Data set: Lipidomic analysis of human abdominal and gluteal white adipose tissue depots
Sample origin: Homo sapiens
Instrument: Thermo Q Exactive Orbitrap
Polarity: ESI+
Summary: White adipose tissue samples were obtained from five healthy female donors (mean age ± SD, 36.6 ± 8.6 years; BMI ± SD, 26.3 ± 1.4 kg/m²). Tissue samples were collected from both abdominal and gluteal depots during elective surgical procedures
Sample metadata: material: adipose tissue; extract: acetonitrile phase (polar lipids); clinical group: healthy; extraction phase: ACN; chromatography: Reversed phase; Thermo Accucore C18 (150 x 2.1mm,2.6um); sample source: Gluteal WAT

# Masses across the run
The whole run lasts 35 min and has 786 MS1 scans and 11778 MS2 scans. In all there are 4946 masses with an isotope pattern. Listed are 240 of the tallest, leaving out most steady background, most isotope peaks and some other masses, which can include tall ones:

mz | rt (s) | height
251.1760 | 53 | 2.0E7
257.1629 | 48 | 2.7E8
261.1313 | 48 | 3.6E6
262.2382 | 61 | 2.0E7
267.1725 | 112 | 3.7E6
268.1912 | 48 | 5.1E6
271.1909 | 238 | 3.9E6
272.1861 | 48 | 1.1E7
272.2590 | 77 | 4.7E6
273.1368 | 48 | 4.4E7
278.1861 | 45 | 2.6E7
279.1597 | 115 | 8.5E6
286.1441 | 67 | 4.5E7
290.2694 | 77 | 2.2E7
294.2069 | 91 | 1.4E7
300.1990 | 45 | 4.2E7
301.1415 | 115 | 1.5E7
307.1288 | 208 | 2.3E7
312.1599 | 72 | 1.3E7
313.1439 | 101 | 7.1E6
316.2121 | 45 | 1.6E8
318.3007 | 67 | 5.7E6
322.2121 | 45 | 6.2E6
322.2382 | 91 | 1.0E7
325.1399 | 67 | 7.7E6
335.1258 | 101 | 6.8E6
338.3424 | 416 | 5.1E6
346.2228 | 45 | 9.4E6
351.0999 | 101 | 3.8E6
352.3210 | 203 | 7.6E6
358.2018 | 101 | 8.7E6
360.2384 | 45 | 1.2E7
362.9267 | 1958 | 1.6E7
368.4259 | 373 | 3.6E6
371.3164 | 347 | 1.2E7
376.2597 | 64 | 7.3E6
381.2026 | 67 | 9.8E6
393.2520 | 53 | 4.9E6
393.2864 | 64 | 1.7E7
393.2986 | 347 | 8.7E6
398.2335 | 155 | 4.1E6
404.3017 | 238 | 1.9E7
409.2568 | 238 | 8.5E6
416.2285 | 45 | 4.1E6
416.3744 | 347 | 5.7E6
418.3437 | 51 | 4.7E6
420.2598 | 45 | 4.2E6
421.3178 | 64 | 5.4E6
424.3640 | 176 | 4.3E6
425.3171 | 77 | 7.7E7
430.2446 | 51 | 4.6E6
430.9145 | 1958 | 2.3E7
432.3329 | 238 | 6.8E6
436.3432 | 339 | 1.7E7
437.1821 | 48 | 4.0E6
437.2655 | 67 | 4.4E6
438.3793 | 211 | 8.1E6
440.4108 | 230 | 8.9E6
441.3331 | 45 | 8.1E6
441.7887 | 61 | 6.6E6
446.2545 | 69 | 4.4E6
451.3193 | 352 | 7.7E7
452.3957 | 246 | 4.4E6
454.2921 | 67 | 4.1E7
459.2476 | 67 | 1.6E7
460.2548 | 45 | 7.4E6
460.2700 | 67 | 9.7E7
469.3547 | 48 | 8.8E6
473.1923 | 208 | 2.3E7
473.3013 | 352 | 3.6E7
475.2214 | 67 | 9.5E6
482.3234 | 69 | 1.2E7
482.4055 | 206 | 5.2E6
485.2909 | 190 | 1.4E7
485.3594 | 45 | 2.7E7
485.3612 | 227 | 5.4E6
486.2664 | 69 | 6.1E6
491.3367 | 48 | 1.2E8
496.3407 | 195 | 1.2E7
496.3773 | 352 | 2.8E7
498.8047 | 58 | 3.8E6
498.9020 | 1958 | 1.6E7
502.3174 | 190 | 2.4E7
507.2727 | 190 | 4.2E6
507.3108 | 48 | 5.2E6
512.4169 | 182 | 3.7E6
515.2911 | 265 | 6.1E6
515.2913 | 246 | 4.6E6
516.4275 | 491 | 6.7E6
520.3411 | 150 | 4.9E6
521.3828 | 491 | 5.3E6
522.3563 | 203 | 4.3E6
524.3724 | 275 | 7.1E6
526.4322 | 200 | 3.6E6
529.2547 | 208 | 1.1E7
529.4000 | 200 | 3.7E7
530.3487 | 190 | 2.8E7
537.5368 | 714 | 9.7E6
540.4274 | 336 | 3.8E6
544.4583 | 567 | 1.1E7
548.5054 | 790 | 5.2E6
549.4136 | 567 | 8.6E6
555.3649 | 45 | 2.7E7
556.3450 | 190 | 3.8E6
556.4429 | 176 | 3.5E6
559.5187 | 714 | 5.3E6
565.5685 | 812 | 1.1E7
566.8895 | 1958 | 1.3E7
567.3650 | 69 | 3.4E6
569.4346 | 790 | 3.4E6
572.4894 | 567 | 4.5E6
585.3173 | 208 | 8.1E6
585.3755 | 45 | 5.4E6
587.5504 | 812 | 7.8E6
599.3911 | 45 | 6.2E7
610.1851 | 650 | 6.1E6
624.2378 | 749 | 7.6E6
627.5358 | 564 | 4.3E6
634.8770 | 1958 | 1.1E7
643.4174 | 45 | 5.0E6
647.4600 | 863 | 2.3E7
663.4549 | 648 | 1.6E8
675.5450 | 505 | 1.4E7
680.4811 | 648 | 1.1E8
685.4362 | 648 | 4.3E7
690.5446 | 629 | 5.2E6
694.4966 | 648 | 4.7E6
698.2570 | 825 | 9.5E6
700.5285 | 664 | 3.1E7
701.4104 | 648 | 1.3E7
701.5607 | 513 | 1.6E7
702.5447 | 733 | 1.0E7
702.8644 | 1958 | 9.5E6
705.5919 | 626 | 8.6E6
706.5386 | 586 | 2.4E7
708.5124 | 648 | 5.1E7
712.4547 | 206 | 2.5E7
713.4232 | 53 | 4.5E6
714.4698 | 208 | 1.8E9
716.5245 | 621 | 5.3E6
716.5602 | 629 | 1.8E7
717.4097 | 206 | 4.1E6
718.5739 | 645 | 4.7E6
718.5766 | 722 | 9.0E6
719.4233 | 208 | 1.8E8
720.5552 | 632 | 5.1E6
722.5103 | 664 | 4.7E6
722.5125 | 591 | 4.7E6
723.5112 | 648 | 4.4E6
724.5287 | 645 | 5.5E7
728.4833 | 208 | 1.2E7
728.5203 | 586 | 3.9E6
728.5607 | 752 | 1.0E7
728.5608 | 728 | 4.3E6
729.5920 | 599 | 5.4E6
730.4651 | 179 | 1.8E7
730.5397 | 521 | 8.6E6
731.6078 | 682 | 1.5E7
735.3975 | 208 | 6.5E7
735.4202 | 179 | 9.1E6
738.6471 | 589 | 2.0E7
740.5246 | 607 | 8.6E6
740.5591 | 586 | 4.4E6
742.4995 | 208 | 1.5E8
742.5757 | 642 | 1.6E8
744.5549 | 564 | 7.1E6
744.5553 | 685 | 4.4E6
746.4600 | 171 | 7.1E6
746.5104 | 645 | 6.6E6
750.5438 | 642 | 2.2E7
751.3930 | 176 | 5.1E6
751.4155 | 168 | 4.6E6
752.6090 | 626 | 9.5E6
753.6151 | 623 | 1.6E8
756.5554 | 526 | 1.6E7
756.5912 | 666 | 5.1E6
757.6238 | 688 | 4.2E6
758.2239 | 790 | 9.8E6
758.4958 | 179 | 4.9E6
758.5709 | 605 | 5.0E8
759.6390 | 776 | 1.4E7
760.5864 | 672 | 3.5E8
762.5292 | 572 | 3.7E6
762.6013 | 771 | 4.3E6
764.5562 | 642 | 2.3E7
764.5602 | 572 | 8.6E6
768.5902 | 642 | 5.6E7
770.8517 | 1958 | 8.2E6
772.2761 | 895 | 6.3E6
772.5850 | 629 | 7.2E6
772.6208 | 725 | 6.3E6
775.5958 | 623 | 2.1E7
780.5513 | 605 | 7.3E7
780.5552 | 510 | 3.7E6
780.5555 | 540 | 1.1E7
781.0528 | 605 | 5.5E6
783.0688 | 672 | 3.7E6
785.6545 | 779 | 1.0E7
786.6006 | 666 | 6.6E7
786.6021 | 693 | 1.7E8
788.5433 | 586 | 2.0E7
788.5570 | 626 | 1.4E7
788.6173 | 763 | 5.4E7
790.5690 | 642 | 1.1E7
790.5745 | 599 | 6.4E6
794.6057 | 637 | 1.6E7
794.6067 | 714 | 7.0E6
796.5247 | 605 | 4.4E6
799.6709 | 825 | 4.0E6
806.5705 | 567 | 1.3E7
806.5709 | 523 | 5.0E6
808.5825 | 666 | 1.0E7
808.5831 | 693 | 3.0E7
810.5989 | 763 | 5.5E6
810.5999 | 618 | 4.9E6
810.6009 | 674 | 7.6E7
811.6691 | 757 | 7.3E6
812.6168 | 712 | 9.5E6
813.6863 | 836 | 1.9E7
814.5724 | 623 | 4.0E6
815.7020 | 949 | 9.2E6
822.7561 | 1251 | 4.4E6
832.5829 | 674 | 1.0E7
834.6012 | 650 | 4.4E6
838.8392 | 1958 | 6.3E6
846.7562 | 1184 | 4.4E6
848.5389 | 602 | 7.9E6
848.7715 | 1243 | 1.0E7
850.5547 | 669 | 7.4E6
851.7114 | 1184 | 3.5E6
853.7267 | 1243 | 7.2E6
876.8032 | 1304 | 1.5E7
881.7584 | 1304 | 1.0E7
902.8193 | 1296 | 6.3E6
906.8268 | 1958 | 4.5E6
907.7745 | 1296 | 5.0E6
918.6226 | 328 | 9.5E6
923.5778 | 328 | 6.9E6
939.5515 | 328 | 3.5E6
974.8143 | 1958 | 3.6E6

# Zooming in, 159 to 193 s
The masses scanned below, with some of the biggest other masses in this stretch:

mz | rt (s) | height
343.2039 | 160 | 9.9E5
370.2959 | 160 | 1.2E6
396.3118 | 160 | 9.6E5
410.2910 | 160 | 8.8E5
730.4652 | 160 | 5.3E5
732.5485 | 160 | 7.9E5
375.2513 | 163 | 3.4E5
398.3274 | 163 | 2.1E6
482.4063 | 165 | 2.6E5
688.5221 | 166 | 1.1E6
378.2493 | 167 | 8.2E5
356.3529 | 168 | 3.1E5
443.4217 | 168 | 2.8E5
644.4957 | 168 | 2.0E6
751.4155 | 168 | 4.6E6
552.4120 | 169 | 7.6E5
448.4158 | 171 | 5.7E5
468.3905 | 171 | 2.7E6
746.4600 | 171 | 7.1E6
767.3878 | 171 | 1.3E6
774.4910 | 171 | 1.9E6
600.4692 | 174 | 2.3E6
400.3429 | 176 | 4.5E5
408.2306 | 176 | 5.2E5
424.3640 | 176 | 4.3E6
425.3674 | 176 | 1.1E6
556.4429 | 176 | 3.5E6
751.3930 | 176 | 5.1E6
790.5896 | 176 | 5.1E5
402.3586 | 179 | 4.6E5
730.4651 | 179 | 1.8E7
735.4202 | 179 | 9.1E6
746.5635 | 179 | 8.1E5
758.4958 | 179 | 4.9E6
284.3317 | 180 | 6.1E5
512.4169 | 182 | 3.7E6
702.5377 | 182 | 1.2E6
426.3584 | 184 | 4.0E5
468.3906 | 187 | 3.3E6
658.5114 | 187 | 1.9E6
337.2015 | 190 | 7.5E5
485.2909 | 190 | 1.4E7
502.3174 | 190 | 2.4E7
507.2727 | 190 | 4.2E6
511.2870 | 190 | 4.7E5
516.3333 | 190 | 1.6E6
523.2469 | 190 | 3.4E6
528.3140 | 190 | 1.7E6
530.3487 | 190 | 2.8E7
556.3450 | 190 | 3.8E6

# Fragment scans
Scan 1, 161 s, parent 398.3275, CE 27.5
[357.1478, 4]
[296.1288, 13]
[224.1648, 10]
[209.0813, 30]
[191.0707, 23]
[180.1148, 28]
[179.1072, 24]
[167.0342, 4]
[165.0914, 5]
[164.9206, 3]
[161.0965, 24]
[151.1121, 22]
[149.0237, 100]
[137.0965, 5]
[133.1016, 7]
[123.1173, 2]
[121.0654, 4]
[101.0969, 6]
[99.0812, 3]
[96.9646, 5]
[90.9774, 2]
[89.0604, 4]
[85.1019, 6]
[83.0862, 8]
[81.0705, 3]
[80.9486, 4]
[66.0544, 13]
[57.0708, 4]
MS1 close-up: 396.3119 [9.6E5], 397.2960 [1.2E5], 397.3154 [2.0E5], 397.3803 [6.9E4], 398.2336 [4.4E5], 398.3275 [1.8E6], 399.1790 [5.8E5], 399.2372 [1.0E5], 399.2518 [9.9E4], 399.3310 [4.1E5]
Best ion formula, uncertain: C23H44NO4+. This scan alone may not settle the call.

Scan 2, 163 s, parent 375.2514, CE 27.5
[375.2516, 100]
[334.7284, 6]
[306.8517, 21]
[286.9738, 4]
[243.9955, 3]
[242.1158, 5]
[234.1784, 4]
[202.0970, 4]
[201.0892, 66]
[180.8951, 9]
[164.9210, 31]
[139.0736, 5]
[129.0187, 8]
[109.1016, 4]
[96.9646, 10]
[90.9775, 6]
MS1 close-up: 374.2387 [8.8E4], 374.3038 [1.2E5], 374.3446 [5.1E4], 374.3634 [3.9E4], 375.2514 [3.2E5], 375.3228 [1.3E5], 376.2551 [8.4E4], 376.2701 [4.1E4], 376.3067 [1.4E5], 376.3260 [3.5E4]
C21H36NaO4+; most likely C21H36O4 as [M+Na]+. No structure assigned. Another ion of the same compound would help confirm this.
Peaks: 109.1016 C8H13+; 129.0187 C5H5O4+; 139.0736 C6H12NaO2+; 201.0892 C11H14NaO2+; 375.2516 C21H36NaO4+ (precursor)

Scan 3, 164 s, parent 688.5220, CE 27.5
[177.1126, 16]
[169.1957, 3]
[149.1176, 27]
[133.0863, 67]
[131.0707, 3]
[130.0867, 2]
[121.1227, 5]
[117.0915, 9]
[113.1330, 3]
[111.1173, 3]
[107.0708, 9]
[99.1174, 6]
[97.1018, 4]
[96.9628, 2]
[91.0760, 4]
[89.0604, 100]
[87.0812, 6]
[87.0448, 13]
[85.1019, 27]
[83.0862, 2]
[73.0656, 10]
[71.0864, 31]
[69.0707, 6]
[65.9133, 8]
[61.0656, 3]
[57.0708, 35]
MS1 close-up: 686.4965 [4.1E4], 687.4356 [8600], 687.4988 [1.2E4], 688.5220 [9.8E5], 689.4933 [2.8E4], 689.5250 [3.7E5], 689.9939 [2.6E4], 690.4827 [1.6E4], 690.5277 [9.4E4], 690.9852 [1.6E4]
Tentatively CCCCCCCCCCCCOCCOCCOCCOCCOCCOCCOCCOCCOCCOCCOCCO or a related isomer (C34H70O12, [M+NH4]+). Likely class: Organooxygen compounds.
Peaks: 57.0708 C4H9+; 69.0707 C5H9+; 71.0864 C5H11+; 73.0656 C4H9O+; 85.1019 C6H13+; 87.0448 C4H7O2+; 87.0812 C5H11O+; 89.0604 C4H9O2+; 99.1174 C7H15+; 107.0708 C4H11O3+; 117.0915 C6H13O2+; 133.0863 C6H13O3+; 149.1176 C7H17O3+; 177.1126 C8H17O4+

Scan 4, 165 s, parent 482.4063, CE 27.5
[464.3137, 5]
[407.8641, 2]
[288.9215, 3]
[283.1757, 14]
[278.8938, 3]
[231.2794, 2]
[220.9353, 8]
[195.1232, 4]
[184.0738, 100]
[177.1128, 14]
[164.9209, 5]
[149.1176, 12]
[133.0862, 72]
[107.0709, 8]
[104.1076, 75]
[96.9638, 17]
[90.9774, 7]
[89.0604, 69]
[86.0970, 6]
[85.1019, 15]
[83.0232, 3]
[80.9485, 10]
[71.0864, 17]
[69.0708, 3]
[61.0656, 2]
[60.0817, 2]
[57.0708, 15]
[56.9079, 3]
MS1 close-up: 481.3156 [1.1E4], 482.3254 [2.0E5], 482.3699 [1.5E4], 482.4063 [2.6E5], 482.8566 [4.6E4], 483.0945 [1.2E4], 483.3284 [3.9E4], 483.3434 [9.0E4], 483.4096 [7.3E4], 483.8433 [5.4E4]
Low-mass fragments fit 149.1176 C7H17O3+, 133.0862 C6H13O3+, 107.0709 C4H11O3+, 104.1076 C5H14NO+, 89.0604 C4H9O2+, 86.0970 C5H12N+, 85.1019 C6H13+. Commonly read as 133.0862 (polyethylene glycol unit), 104.1076 (choline), 89.0604 (polyethylene glycol unit), though other structures fit. The spectrum may be mixed.

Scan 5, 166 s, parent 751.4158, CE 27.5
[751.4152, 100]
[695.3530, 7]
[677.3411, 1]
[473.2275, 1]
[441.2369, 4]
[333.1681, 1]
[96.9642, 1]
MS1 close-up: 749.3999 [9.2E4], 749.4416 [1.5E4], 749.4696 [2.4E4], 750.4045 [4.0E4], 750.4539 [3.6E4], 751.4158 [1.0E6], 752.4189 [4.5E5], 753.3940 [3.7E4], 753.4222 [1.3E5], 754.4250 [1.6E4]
Precursor loses C4H8 to 695.3530. Ranked ion formulas (unconfirmed): C35H64N2O13P+, score 0.10.

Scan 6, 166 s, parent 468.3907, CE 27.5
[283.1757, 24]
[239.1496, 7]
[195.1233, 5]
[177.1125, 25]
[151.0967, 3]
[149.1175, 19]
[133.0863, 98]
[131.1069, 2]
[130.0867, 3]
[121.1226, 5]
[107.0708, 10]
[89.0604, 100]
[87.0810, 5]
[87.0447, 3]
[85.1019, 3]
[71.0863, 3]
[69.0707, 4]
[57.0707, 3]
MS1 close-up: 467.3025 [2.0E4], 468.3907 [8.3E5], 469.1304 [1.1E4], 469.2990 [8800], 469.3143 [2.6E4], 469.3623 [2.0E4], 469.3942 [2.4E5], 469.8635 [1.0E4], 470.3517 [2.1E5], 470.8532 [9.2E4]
C24H54NO7+; most likely C24H50O7 as [M+NH4]+. No structure assigned. Likely class: Organooxygen compounds.
Peaks: 87.0810 C5H11O+; 107.0708 C4H11O3+; 149.1175 C7H17O3+; 195.1233 C8H19O5+; 239.1496 C10H23O6+; 283.1757 C12H27O7+
Ranked candidates for C24H50O7 [M+NH4]+: Hexaethylene glycol monododecyl ether, CCCCCCCCCCCCOCCOCCOCCOCCOCCOCCO: 0.38; CCCCCCCCCCC(C)OCCOCCOCCOCCOCCOCCO (in silico): 0.05; none of these: 0.57

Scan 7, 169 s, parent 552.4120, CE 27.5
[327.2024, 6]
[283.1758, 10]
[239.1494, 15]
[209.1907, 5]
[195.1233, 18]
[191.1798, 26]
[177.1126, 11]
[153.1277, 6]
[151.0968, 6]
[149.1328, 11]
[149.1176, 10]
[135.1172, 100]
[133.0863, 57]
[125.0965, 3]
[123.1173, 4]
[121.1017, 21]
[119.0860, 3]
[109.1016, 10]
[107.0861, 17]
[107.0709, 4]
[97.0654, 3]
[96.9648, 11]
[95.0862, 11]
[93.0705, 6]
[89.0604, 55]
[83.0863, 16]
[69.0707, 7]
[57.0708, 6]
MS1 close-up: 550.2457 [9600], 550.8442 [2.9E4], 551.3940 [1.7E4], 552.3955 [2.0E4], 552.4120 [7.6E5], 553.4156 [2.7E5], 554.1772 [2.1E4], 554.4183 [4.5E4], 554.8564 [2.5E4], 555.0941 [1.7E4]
Best ion formula, uncertain: C28H58NO9+.
Peaks: 57.0708 C4H9+; 69.0707 C5H9+; 83.0863 C6H11+; 89.0604 C4H9O2+; 93.0705 C7H9+; 95.0862 C7H11+; 107.0709 C4H11O3+; 107.0861 C8H11+; 109.1016 C8H13+; 121.1017 C9H13+; 133.0863 C6H13O3+; 135.1172 C10H15+; 149.1176 C7H17O3+; 149.1328 C11H17+; 151.0968 C6H15O4+; 153.1277 C10H17O+; 177.1126 C8H17O4+; 191.1798 C14H23+; 195.1233 C8H19O5+; 209.1907 C14H25O+; 239.1494 C10H23O6+; 283.1758 C12H27O7+; 327.2024 C14H31O8+

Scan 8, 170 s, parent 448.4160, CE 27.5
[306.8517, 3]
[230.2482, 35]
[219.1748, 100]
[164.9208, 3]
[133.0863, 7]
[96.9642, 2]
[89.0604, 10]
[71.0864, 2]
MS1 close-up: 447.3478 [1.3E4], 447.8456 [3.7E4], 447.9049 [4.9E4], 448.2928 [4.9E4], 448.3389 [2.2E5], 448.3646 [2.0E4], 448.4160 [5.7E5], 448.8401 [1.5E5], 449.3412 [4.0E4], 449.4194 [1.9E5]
Composition C29H54NO2+; not identified further. Likely class: Benzene and substituted derivatives.
Peaks: 219.1748 C15H23O+; 230.2482 C14H32NO+

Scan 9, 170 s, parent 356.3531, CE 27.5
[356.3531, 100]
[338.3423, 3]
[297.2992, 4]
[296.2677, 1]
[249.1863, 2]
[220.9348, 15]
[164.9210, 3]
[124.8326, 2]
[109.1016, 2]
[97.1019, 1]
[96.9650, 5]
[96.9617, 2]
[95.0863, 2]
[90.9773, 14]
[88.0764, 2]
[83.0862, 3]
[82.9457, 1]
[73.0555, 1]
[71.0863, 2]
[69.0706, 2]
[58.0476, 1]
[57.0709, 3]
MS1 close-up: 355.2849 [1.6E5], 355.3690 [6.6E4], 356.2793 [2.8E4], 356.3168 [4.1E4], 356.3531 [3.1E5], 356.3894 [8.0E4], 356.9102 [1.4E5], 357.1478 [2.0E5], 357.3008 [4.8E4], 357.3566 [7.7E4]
Composition C22H46NO2+; not identified further. This scan alone may not settle the call.

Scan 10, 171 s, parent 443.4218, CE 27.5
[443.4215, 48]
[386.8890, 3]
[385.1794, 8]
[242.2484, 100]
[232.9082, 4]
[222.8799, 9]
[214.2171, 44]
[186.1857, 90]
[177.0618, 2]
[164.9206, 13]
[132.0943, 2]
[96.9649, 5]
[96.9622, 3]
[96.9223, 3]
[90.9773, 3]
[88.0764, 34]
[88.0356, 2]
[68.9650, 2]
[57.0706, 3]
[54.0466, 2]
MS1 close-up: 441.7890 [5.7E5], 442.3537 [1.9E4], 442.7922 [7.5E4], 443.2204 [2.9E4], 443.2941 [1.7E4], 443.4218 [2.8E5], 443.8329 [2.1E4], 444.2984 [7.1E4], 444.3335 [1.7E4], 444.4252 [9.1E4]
Ranked ion formulas (unconfirmed): C26H55N2O3+, score 0.73. Top candidate: [M+H]+ of C26H54N2O3. Assuming C26H55N2O3+: fragment formulas: 242.2484 C15H32NO+, 214.2171 C13H28NO+, 186.1857 C11H24NO+, 88.0764 C4H10NO+.

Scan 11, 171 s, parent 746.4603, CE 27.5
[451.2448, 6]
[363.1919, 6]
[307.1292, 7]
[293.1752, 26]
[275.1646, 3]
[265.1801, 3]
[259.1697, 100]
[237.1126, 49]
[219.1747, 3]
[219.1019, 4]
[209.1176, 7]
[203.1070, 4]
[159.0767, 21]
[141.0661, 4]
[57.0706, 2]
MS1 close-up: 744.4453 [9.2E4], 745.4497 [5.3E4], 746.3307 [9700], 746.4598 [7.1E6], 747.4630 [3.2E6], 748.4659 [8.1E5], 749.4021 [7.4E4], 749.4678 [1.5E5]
Best ion formula, uncertain: C40H64N3O10+.
Peaks: 159.0767 C6H11N2O3+; 203.1070 C13H15O2+; 209.1176 C12H17O3+; 237.1126 C13H17O4+; 259.1697 C17H23O2+; 293.1752 C17H25O4+; 307.1292 C15H19N2O5+; 363.1919 C19H27N2O5+; 451.2448 C23H35N2O7+

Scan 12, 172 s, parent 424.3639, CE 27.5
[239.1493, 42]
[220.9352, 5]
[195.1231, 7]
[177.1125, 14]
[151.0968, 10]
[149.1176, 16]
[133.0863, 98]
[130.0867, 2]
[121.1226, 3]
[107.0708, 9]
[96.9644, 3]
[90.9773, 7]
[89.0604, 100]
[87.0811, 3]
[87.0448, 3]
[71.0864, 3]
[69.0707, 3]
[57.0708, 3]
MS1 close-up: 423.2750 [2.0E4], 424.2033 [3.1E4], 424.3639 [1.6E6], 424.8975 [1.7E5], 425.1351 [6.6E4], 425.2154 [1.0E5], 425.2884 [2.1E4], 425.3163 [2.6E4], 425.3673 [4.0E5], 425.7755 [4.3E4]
[M+NH4]+ of C22H46O6; probably Laureth-5, CCCCCCCCCCCCOCCOCCOCCOCCOCCO or a near isomer. Likely class: Organooxygen compounds.
Peaks: 107.0708 C4H11O3+; 149.1176 C7H17O3+; 151.0968 C6H15O4+; 195.1231 C8H19O5+; 239.1493 C10H23O6+
Ranked candidates for C22H46O6 [M+NH4]+: Laureth-5, CCCCCCCCCCCCOCCOCCOCCOCCOCCO: 0.24; CCCCCCCCCCC(C)OCCOCCOCCOCCOCCO: 0.17; CCCCCCCCCC(CC)OCCOCCOCCOCCOCCO: 0.09; CCCCCCCC(CCCC)OCCOCCOCCOCCOCCO: 0.04; none of these: 0.46

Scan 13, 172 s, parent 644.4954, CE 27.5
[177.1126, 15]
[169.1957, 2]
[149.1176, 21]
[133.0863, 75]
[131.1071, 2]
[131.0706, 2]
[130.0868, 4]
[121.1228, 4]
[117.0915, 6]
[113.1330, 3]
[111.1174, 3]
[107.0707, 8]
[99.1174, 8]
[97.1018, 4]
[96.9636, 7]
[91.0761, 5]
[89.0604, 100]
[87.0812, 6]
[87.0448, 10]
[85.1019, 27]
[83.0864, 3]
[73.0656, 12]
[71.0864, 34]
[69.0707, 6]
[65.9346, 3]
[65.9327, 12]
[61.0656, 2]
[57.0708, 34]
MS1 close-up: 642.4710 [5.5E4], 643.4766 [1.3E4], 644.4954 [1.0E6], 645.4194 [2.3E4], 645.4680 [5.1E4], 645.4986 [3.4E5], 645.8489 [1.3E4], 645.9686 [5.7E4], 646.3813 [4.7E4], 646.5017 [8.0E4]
Tentatively CCCCCCCCCCCCOCCOCCOCCOCCOCCOCCOCCOCCOCCOCCO or a related isomer (C32H66O11, [M+NH4]+). Likely class: Organooxygen compounds.
Peaks: 57.0708 C4H9+; 69.0707 C5H9+; 71.0864 C5H11+; 73.0656 C4H9O+; 85.1019 C6H13+; 87.0448 C4H7O2+; 87.0812 C5H11O+; 89.0604 C4H9O2+; 91.0761 C4H11O2+; 99.1174 C7H15+; 107.0707 C4H11O3+; 117.0915 C6H13O2+; 133.0863 C6H13O3+; 149.1176 C7H17O3+; 177.1126 C8H17O4+

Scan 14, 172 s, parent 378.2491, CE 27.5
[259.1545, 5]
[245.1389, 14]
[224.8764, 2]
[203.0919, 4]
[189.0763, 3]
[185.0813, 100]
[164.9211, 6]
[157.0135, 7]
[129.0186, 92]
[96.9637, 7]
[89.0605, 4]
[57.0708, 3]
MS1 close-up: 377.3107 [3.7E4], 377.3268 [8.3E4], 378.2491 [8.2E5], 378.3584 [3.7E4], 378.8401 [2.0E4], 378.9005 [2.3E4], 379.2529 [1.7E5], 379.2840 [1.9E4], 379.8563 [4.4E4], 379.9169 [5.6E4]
[M+NH4]+ of C18H32O7, probably Tributyl citrate, CCCCOC(=O)CC(O)(CC(=O)OCCCC)C(=O)OCCCC. Likely class: Carboxylic acids and derivatives.
Peaks: 89.0605 C4H9O2+; 129.0186 C5H5O4+; 157.0135 C6H5O5+; 185.0813 C9H13O4+; 245.1389 C12H21O5+ (piece *C(O)(CC(=O)OCCCC)C(=O)OCCCC); 259.1545 C13H23O5+
Ranked candidates for C18H32O7 [M+NH4]+: Tributyl citrate, CCCCOC(=O)CC(O)(CC(=O)OCCCC)C(=O)OCCCC: 0.73; tris(2-methylpropyl) 2-hydroxypropane-1,2,3-tricarboxylate, CC(C)COC(=O)CC(O)(CC(=O)OCC(C)C)C(=O)OCC(C)C: 0.05; dibutyl 2-(1-butylperoxyethenyl)-2-hydroxybutanedioate, C=C(OOCCCC)C(O)(CC(=O)OCCCC)C(=O)OCCCC: 0.03; none of these: 0.19

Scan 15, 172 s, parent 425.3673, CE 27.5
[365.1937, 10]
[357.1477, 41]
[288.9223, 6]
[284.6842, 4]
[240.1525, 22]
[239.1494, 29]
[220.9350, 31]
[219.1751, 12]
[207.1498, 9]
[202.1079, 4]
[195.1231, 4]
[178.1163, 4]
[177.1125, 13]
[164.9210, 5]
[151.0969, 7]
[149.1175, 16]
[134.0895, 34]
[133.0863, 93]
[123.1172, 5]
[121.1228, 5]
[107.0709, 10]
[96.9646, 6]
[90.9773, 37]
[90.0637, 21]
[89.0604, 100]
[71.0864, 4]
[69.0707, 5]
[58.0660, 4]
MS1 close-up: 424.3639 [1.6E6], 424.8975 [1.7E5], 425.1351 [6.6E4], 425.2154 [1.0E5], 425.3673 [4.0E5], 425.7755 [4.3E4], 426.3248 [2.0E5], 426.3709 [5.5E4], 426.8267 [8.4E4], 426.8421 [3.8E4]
[M+NH4]+ of C22H46O6; probably Laureth-5, CCCCCCCCCCCCOCCOCCOCCOCCOCCO or a near isomer. Likely class: Organooxygen compounds. What was isolated is the M+1 isotope of that ion. The spectrum may be mixed.

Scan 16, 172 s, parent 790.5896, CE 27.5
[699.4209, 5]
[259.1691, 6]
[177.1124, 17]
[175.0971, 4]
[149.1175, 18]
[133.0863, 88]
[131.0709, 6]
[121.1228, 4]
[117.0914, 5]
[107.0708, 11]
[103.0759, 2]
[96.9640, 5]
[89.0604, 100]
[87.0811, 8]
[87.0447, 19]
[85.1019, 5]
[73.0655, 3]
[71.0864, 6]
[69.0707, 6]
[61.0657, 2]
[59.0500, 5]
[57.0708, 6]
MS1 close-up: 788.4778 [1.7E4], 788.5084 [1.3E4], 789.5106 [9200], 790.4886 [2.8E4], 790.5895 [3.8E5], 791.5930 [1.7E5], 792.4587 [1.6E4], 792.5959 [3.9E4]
Best ion formula, uncertain: C39H84NO14+.
Peaks: 57.0708 C4H9+; 59.0500 C3H7O+; 69.0707 C5H9+; 71.0864 C5H11+; 85.1019 C6H13+; 87.0447 C4H7O2+; 87.0811 C5H11O+; 89.0604 C4H9O2+; 107.0708 C4H11O3+; 117.0914 C6H13O2+; 131.0709 C6H11O3+; 133.0863 C6H13O3+; 149.1175 C7H17O3+; 177.1124 C8H17O4+; 259.1691 C17H23O2+
Ranked candidates for C39H80O14 [M+NH4]+: CCCCCCCCCCCCCOCCOCCOCCOCCOCCOCCOCCOCCOCCOCCOCCOCCOCCO: 0.47; none of these: 0.53

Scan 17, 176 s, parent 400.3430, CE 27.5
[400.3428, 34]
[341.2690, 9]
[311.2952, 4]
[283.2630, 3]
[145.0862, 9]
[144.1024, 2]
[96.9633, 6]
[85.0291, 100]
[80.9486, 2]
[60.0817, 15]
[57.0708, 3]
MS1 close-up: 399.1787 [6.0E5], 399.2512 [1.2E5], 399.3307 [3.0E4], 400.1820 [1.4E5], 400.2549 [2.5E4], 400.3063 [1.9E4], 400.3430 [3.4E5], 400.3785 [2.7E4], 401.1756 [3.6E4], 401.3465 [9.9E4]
Composition C23H46NO4+; not identified further. Likely class: Fatty Acyls.
Peaks: 60.0817 C3H10N+; 85.0291 C4H5O2+; 145.0862 C7H13O3+; 311.2952 C20H39O2+; 341.2690 C20H37O4+; 400.3428 C23H46NO4+ (precursor)

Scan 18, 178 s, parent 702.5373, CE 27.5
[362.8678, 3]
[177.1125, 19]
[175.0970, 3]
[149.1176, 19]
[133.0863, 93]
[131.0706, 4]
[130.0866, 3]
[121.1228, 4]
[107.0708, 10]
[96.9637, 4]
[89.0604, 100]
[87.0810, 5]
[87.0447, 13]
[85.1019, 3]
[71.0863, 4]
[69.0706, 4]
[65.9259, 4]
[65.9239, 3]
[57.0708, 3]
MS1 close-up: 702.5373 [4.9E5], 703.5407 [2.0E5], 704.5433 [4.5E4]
C35H76NO12+; most likely C35H72O12 as [M+NH4]+. No structure assigned. Likely class: Organooxygen compounds.
Peaks: 69.0706 C5H9+; 87.0447 C4H7O2+; 87.0810 C5H11O+; 89.0604 C4H9O2+; 107.0708 C4H11O3+; 131.0706 C6H11O3+; 133.0863 C6H13O3+; 149.1176 C7H17O3+; 177.1125 C8H17O4+

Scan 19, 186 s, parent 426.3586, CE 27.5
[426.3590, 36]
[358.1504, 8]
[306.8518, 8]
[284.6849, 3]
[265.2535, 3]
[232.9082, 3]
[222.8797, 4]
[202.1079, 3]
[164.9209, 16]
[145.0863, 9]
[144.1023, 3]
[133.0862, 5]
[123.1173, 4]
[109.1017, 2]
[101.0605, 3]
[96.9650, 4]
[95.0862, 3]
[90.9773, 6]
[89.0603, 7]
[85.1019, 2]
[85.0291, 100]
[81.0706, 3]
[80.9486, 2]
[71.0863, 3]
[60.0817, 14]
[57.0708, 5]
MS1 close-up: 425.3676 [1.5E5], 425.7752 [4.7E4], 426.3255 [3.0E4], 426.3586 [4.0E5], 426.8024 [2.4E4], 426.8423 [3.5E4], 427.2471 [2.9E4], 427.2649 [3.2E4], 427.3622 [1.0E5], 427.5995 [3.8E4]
Composition C25H48NO4+; not identified further. Likely class: Fatty Acyls.
Peaks: 57.0708 C4H9+; 60.0817 C3H10N+; 85.0291 C4H5O2+; 123.1173 C9H15+; 145.0863 C7H13O3+; 426.3590 C25H48NO4+ (precursor)

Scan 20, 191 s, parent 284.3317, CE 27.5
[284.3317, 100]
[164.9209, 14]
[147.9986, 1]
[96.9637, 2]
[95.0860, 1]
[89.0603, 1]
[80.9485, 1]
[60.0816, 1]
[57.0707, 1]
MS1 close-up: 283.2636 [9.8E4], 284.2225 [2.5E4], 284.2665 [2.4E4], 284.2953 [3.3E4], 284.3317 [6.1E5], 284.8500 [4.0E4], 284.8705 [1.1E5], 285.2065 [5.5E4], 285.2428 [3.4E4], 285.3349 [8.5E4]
Best ion formula, uncertain: C19H42N+. The call may need more than this one scan.

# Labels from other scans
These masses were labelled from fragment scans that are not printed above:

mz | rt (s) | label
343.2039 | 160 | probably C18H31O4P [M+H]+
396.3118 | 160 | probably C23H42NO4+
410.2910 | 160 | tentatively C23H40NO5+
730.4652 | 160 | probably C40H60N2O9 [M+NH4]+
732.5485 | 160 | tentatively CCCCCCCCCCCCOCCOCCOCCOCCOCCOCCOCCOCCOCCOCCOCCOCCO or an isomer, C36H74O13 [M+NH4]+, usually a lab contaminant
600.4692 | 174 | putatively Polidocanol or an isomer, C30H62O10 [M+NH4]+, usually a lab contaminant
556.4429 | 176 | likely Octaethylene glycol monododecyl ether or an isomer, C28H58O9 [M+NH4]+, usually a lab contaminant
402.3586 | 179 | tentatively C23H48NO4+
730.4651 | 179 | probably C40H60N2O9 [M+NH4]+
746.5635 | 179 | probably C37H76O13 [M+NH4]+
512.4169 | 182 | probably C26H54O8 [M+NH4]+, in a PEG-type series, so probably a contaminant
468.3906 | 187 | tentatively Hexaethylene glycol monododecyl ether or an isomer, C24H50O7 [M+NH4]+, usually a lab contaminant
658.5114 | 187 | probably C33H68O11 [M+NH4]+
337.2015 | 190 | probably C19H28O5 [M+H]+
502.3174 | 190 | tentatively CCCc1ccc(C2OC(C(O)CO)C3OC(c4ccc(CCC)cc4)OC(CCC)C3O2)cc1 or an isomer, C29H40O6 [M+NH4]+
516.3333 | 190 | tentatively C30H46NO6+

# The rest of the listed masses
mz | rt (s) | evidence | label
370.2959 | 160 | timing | probably [M+NH4]+ of the molecule that gives 375.2513 (C21H36O4)
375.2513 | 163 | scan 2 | probably C21H36O4 [M+Na]+
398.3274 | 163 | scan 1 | tentatively C23H44NO4+
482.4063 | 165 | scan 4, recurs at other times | unknown (perhaps background, or a peak's tail)
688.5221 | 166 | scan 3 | tentatively CCCCCCCCCCCCOCCOCCOCCOCCOCCOCCOCCOCCOCCOCCOCCO or an isomer, C34H70O12 [M+NH4]+, usually a lab contaminant
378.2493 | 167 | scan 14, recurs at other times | likely Tributyl citrate, C18H32O7 [M+NH4]+, usually a lab contaminant (perhaps background, or a peak's tail)
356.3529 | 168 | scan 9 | probably C22H46NO2+
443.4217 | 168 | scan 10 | unknown
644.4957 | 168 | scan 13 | tentatively CCCCCCCCCCCCOCCOCCOCCOCCOCCOCCOCCOCCOCCOCCO or an isomer, C32H66O11 [M+NH4]+, usually a lab contaminant
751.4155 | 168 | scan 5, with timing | probably [M+Na]+ of the molecule that gives 746.4600 (tentatively C40H60N2O10)
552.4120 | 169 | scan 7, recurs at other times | tentatively C28H58NO9+ (perhaps background, or a peak's tail)
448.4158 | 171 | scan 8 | C29H54NO2+
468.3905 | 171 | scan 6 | probably C24H50O7 [M+NH4]+
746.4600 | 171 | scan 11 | tentatively C40H64N3O10+, which with 751.4155 and 767.3878 fits [M+NH4]+ of C40H60N2O10
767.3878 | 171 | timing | probably [M+K]+ of the molecule that gives 746.4600 (tentatively C40H60N2O10)
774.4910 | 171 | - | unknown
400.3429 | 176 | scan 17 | C23H46NO4+
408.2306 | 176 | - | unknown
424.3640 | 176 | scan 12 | likely Laureth-5 or an isomer, C22H46O6 [M+NH4]+, usually a lab contaminant
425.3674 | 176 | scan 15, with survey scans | probably an isotope peak of 424.3640
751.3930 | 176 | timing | probably [M+K]+ of the molecule that gives 730.4651 (C40H60N2O9)
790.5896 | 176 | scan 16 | tentatively C39H84NO14+
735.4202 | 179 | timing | probably [M+Na]+ of the molecule that gives 730.4651 (C40H60N2O9)
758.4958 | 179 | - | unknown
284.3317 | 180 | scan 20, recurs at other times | tentatively C19H42N+ (perhaps background, or a peak's tail)
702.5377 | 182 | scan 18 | probably C35H72O12 [M+NH4]+
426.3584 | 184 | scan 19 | C25H48NO4+
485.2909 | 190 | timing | probably [M+H]+ of the molecule that gives 502.3174 (C29H40O6)
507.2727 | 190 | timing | probably [M+Na]+ of the molecule that gives 502.3174 (C29H40O6)
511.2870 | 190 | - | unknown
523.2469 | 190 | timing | probably [M+K]+ of the molecule that gives 502.3174 (C29H40O6)
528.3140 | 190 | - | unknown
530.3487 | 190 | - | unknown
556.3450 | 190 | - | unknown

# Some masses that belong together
- At 163 s, 2 masses probably come from one molecule, C21H36O4: 375.2513 [M+Na]+ and 370.2959 [M+NH4]+.
- At 171 s, 3 masses probably come from one molecule, C40H60N2O10: 746.4600 [M+NH4]+, 751.4155 [M+Na]+ and 767.3878 [M+K]+.
- At 179 s, 3 masses probably come from one molecule, C40H60N2O9: 730.4651 [M+NH4]+, 735.4202 [M+Na]+ and 751.3930 [M+K]+.
- At 190 s, 4 masses probably come from one molecule, tentatively CCCc1ccc(C2OC(C(O)CO)C3OC(c4ccc(CCC)cc4)OC(CCC)C3O2)cc1 or an isomer (C29H40O6): 502.3174 [M+NH4]+, 485.2909 [M+H]+, 507.2727 [M+Na]+ and 523.2469 [M+K]+.